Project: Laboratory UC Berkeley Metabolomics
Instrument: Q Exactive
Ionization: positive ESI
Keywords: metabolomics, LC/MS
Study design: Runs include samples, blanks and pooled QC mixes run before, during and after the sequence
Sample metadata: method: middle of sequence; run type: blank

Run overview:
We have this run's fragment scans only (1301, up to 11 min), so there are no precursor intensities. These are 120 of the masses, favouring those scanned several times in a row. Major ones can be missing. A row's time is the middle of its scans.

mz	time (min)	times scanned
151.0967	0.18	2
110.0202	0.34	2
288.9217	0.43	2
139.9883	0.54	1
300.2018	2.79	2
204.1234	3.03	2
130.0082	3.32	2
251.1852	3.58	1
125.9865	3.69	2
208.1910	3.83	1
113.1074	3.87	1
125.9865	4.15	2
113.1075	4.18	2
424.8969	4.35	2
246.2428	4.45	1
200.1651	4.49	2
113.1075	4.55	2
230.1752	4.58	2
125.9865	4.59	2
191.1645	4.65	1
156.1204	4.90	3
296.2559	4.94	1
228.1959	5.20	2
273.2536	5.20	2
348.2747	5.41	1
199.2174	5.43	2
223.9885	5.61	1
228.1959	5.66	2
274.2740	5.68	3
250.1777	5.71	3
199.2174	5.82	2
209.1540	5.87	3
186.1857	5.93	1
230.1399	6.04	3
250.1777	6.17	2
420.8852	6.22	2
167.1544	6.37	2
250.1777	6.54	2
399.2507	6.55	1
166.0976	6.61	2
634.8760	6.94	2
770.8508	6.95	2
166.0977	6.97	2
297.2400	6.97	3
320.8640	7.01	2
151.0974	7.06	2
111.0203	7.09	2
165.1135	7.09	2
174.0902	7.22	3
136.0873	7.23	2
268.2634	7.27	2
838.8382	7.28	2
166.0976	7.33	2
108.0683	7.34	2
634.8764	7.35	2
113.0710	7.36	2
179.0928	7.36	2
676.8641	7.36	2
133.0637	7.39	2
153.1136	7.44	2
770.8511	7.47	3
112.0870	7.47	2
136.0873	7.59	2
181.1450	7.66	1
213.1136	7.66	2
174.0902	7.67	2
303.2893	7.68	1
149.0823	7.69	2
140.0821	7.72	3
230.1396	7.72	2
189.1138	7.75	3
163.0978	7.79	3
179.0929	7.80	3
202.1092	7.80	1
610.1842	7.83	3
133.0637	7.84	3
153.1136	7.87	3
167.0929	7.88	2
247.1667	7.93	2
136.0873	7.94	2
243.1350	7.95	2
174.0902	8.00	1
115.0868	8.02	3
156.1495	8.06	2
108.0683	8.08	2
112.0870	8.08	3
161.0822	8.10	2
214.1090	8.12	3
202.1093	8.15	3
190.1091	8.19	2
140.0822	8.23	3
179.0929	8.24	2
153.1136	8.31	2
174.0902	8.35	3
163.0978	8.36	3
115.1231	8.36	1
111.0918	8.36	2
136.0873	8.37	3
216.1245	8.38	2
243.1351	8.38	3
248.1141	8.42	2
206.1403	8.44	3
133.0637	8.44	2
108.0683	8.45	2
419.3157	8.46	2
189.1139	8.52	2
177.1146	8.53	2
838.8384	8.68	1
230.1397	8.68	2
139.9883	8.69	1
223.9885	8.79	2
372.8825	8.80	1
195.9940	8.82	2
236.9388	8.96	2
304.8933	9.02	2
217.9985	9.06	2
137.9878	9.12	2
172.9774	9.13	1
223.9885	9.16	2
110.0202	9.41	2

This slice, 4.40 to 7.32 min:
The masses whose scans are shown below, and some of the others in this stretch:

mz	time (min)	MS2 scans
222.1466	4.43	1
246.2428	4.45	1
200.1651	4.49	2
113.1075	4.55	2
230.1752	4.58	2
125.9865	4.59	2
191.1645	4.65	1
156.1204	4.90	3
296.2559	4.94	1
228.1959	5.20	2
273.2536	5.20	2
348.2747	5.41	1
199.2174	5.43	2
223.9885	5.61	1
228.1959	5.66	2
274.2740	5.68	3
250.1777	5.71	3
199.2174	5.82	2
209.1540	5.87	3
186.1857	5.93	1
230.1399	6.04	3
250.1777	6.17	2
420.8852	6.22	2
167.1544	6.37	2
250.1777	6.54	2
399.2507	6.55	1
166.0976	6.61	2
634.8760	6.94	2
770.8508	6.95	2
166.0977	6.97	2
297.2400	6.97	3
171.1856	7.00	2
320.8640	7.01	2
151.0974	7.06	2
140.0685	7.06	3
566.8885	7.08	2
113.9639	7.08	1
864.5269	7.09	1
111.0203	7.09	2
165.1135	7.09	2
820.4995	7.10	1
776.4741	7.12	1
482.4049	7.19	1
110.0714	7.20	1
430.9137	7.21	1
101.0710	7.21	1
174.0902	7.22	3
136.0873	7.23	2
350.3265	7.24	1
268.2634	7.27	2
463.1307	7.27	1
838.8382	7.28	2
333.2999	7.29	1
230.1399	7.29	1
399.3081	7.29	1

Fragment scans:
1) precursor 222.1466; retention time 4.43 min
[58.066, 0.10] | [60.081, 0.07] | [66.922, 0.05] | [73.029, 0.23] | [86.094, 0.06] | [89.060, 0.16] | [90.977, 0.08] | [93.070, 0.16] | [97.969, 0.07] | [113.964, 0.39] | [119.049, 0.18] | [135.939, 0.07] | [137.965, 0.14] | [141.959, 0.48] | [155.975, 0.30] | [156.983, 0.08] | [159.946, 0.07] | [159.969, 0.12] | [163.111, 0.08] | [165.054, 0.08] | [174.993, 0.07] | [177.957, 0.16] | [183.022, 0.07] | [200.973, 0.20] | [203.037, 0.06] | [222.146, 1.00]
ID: Reads as inorganic or metal-containing ion. A better scan would help confirm this. (p = 0.78)

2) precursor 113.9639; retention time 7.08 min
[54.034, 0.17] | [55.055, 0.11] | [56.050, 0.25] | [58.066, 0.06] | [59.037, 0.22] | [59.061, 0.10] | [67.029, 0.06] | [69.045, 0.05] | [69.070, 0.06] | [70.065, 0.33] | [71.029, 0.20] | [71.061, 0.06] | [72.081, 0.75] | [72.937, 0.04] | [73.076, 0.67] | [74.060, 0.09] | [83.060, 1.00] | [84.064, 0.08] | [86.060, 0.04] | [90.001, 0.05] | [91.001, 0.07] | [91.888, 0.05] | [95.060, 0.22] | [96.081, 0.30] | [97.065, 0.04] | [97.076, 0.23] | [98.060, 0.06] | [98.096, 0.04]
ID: Unknown.

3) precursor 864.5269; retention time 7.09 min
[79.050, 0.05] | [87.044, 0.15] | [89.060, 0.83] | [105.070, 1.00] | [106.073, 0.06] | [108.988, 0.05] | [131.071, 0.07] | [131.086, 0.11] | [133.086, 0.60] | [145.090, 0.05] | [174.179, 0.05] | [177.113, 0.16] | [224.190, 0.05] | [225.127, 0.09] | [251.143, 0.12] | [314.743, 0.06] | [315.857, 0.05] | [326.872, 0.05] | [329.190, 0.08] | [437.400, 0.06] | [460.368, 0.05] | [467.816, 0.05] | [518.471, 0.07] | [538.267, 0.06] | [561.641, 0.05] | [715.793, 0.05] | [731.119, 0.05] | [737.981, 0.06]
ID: By mass alone: 133.086 C6H13O3+, 131.086 C10H11+, 131.071 C6H11O3+, 105.070 C8H9+, 89.060 C4H9O2+, 87.044 C4H7O2+.

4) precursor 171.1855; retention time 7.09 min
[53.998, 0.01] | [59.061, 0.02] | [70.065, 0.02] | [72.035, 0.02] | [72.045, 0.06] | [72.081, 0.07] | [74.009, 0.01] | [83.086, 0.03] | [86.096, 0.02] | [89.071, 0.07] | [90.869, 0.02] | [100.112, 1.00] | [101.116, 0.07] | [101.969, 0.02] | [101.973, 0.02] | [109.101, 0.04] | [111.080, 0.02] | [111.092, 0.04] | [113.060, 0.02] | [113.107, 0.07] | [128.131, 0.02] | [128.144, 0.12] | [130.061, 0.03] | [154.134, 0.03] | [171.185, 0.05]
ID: C10H23N2+; most likely C10H22N2 as [M+H]+. No structure assigned. (p = 0.89).
Peaks:
m/z 72.081 C4H10N+
m/z 100.112 C6H14N+
m/z 113.107 C6H13N2+
m/z 128.144 C8H18N+
m/z 171.185 C10H23N2+ precursor

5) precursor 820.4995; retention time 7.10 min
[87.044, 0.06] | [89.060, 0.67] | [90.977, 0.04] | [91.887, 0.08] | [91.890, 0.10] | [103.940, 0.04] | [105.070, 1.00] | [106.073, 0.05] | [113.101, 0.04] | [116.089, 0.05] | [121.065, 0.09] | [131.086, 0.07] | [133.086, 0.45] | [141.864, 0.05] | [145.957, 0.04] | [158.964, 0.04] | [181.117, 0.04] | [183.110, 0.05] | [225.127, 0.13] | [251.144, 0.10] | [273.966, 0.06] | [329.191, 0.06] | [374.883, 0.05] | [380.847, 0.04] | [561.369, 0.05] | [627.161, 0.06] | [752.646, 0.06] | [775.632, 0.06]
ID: By mass alone: 133.086 C6H13O3+, 131.086 C10H11+, 121.065 C8H9O+, 105.070 C8H9+, 89.060 C4H9O2+, 87.044 C4H7O2+.

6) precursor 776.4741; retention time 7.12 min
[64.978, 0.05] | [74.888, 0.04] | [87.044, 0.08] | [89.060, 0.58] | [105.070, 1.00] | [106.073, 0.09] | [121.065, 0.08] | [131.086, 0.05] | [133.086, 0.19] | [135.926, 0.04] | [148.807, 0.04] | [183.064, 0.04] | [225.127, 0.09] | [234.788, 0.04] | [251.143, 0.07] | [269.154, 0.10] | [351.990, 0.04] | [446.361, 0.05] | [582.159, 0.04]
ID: By mass alone: 133.086 C6H13O3+, 121.065 C8H9O+, 105.070 C8H9+, 89.060 C4H9O2+, 87.044 C4H7O2+.

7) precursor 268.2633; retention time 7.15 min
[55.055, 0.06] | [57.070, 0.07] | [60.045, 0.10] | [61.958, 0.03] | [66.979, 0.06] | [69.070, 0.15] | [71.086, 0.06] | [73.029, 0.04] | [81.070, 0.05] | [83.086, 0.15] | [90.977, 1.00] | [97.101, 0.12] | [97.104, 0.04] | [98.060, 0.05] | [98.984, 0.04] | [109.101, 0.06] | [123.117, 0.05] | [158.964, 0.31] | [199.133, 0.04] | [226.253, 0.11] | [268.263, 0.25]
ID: Ion formula probably C17H34NO+. A better scan would help confirm this. Much of the strong signal is not assigned to this ion.

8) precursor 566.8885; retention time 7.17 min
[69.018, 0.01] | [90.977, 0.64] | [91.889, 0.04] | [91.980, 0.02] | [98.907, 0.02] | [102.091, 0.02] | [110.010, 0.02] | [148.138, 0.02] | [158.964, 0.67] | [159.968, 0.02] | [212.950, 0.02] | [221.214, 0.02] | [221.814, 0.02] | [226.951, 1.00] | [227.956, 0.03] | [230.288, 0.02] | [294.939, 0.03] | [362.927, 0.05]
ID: Reads as salt cluster ion. (p = 0.80)

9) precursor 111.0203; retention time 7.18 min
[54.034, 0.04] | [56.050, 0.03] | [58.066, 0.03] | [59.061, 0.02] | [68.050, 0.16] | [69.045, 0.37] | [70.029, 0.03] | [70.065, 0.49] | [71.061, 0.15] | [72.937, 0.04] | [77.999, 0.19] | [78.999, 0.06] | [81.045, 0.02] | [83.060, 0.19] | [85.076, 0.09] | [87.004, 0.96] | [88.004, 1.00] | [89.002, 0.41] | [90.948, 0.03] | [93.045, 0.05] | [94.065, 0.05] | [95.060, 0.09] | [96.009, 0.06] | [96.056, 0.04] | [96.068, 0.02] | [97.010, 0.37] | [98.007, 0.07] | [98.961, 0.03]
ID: No annotation.

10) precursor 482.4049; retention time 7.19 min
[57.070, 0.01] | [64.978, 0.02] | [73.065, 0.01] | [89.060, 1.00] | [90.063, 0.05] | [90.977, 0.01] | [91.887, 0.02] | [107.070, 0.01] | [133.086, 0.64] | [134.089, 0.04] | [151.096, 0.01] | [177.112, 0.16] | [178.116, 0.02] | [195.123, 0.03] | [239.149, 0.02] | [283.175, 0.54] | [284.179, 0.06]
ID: C25H56NO7+; most likely C25H52O7 as [M+NH4]+. No structure assigned. (p = 0.88). Likely class: Organooxygen compounds.
Peaks:
m/z 283.175 C12H27O7+
Candidates for C25H52O7 [M+NH4]+, with the chance of each:
27% CCCCCCCCCCCCCOCCOCCOCCOCCOCCOCCO
8% CCCCCCCCCCCC(C)OCCOCCOCCOCCOCCOCCO (in silico)
65% not listed

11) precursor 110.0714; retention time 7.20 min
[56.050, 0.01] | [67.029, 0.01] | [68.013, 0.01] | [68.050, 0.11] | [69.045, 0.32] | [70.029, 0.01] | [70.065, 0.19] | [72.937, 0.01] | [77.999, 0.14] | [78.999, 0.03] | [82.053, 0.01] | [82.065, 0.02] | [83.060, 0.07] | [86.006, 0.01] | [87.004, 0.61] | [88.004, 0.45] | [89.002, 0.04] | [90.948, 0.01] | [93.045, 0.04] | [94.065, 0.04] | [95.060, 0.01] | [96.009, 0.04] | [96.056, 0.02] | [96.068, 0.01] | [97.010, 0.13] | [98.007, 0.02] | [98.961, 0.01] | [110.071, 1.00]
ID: The ion is C5H8N3+. A better scan would help confirm this.

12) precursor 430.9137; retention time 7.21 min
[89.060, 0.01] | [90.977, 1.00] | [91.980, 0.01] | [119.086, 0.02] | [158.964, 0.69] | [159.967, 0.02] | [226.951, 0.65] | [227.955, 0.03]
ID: Reads as salt cluster ion. (p = 0.84)

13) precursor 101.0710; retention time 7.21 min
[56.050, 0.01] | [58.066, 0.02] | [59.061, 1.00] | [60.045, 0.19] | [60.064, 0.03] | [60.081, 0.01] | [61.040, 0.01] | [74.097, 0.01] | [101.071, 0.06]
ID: C4H9N2O+; most likely C4H8N2O as [M+H]+. No structure assigned. (p = 0.79).
Peaks:
m/z 59.061 C2H7N2+
m/z 60.045 C2H6NO+
m/z 101.071 C4H9N2O+ precursor
Candidates for C4H8N2O [M+H]+, with the chance of each:
19% N-(1-aminoethenyl)acetamide, C=C(N)NC(C)=O
7% N-(methyliminomethyl)acetamide, CN=CNC(C)=O
74% not listed

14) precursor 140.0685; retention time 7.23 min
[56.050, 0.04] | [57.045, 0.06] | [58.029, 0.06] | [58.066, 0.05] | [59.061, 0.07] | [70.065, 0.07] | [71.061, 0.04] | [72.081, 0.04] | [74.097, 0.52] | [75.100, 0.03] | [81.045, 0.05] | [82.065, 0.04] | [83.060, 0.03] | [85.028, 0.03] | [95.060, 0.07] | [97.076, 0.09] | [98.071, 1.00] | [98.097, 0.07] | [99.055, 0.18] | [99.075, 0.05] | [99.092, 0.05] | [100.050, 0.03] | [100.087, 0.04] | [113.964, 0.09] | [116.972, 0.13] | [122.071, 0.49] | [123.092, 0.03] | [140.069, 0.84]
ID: By mass alone: 99.055 C4H7N2O+, 98.071 C4H8N3+, 95.060 C5H7N2+, 70.065 C4H8N+, 59.061 C2H7N2+, 58.029 C2H4NO+.

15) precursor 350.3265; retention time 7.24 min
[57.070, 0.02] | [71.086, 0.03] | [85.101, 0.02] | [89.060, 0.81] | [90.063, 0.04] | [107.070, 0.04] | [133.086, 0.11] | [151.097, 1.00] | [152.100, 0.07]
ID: [M+NH4]+ of C19H40O4; a weak lead is 2-[2-(2-tridecoxyethoxy)ethoxy]ethanol, CCCCCCCCCCCCCOCCOCCOCCO or something close to it. (p = 0.50). Likely class: Organooxygen compounds.
Peaks:
m/z 151.097 C6H15O4+

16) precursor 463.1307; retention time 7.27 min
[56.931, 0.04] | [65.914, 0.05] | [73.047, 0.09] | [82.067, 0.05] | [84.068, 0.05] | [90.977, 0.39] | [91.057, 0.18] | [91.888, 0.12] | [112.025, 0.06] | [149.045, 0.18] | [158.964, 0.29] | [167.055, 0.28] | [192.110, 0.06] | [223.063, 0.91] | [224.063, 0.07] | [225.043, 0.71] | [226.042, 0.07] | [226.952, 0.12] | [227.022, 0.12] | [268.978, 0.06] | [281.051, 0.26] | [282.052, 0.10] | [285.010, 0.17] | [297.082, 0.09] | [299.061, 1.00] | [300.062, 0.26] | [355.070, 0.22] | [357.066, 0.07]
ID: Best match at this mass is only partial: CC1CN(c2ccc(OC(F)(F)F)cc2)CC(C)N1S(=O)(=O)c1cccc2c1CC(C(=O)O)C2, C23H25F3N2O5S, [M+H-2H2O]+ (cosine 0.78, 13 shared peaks).

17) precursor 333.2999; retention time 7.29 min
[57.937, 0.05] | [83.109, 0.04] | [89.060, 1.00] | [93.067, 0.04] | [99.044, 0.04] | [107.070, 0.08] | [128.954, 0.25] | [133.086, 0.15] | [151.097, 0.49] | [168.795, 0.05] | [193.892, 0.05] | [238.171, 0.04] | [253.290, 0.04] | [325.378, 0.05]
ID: Comes out with scan 15, and together they fit one molecule, C19H40O4, as [M+NH4]+ there and [M+H]+ here. [M+H]+ of C19H40O4; a weak lead is 2-[2-(2-tridecoxyethoxy)ethoxy]ethanol, CCCCCCCCCCCCCOCCOCCOCCO or something close to it. (p = 0.69). Likely class: Organooxygen compounds.
Peaks:
m/z 107.070 C4H11O3+
m/z 151.097 C6H15O4+
m/z 253.290 C18H37+

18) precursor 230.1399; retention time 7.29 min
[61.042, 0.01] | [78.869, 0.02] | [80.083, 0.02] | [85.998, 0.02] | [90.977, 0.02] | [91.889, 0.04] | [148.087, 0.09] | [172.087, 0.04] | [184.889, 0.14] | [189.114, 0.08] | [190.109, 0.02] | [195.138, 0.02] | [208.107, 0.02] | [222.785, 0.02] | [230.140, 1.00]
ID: The ion is C12H16N5+. A better scan would help confirm this.

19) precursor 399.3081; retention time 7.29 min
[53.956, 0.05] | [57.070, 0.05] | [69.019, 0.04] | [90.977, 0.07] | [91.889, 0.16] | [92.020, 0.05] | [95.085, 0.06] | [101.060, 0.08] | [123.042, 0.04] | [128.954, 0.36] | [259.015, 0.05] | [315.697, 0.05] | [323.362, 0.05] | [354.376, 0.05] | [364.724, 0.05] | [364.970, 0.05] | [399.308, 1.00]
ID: Ion formula probably C21H44NaO5+. This ion alone may not settle the call.

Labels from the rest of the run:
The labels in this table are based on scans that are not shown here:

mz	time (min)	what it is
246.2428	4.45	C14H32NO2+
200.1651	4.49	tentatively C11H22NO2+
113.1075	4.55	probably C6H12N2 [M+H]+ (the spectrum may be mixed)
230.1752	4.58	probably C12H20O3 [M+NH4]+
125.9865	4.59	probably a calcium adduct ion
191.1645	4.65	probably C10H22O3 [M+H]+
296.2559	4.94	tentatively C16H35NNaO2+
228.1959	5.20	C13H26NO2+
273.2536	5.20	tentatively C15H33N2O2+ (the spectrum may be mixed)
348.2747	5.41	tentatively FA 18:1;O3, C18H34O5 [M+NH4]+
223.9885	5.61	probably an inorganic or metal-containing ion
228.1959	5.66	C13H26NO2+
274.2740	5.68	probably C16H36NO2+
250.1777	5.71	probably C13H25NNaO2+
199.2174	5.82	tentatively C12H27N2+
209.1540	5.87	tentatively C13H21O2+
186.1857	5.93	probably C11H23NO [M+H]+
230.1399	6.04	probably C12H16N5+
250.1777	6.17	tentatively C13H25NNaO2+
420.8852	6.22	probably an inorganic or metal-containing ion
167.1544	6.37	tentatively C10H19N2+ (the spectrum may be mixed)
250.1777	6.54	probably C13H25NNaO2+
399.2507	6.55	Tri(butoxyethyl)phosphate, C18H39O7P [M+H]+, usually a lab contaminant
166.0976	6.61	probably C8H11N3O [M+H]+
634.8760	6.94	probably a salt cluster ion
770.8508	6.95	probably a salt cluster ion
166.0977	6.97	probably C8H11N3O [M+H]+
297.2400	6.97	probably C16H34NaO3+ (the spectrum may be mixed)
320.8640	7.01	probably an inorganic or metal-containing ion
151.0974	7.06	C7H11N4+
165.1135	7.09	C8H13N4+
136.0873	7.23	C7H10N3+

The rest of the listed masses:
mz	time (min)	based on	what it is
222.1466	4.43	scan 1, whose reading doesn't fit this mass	unknown
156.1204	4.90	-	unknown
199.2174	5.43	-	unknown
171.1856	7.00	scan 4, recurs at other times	probably C10H22N2 [M+H]+ (perhaps background, or a peak's tail)
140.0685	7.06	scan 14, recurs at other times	unknown (perhaps background, or a peak's tail)
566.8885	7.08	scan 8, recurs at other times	probably a salt cluster ion (perhaps background, or a peak's tail)
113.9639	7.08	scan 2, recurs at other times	unknown (perhaps background, or a peak's tail)
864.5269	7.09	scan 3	unknown
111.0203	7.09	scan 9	unknown
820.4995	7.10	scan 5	unknown
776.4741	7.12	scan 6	unknown
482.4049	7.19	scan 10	probably C25H52O7 [M+NH4]+, in a PEG-type series, so probably a contaminant
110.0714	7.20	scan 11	probably C5H8N3+
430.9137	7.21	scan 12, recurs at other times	probably a salt cluster ion (perhaps background, or a peak's tail)
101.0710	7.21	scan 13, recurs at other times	probably C4H8N2O [M+H]+ (perhaps background, or a peak's tail)
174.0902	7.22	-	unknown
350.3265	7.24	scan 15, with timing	probably [M+NH4]+ of the molecule that gives 333.2999 (tentatively 2-[2-(2-tridecoxyethoxy)ethoxy]ethanol or an isomer), usually a lab contaminant
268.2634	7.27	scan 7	tentatively C17H34NO+ (the spectrum may be mixed)
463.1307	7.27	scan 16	unknown
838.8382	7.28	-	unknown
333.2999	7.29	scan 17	tentatively 2-[2-(2-tridecoxyethoxy)ethoxy]ethanol or an isomer, C19H40O4 [M+H]+, usually a lab contaminant
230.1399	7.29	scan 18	probably C12H16N5+
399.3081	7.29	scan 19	tentatively C21H44NaO5+

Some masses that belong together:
- At 7.29 min, 2 masses probably come from one molecule, tentatively 2-[2-(2-tridecoxyethoxy)ethoxy]ethanol or an isomer (C19H40O4), usually a lab contaminant: 333.2999 [M+H]+ and 350.3265 [M+NH4]+.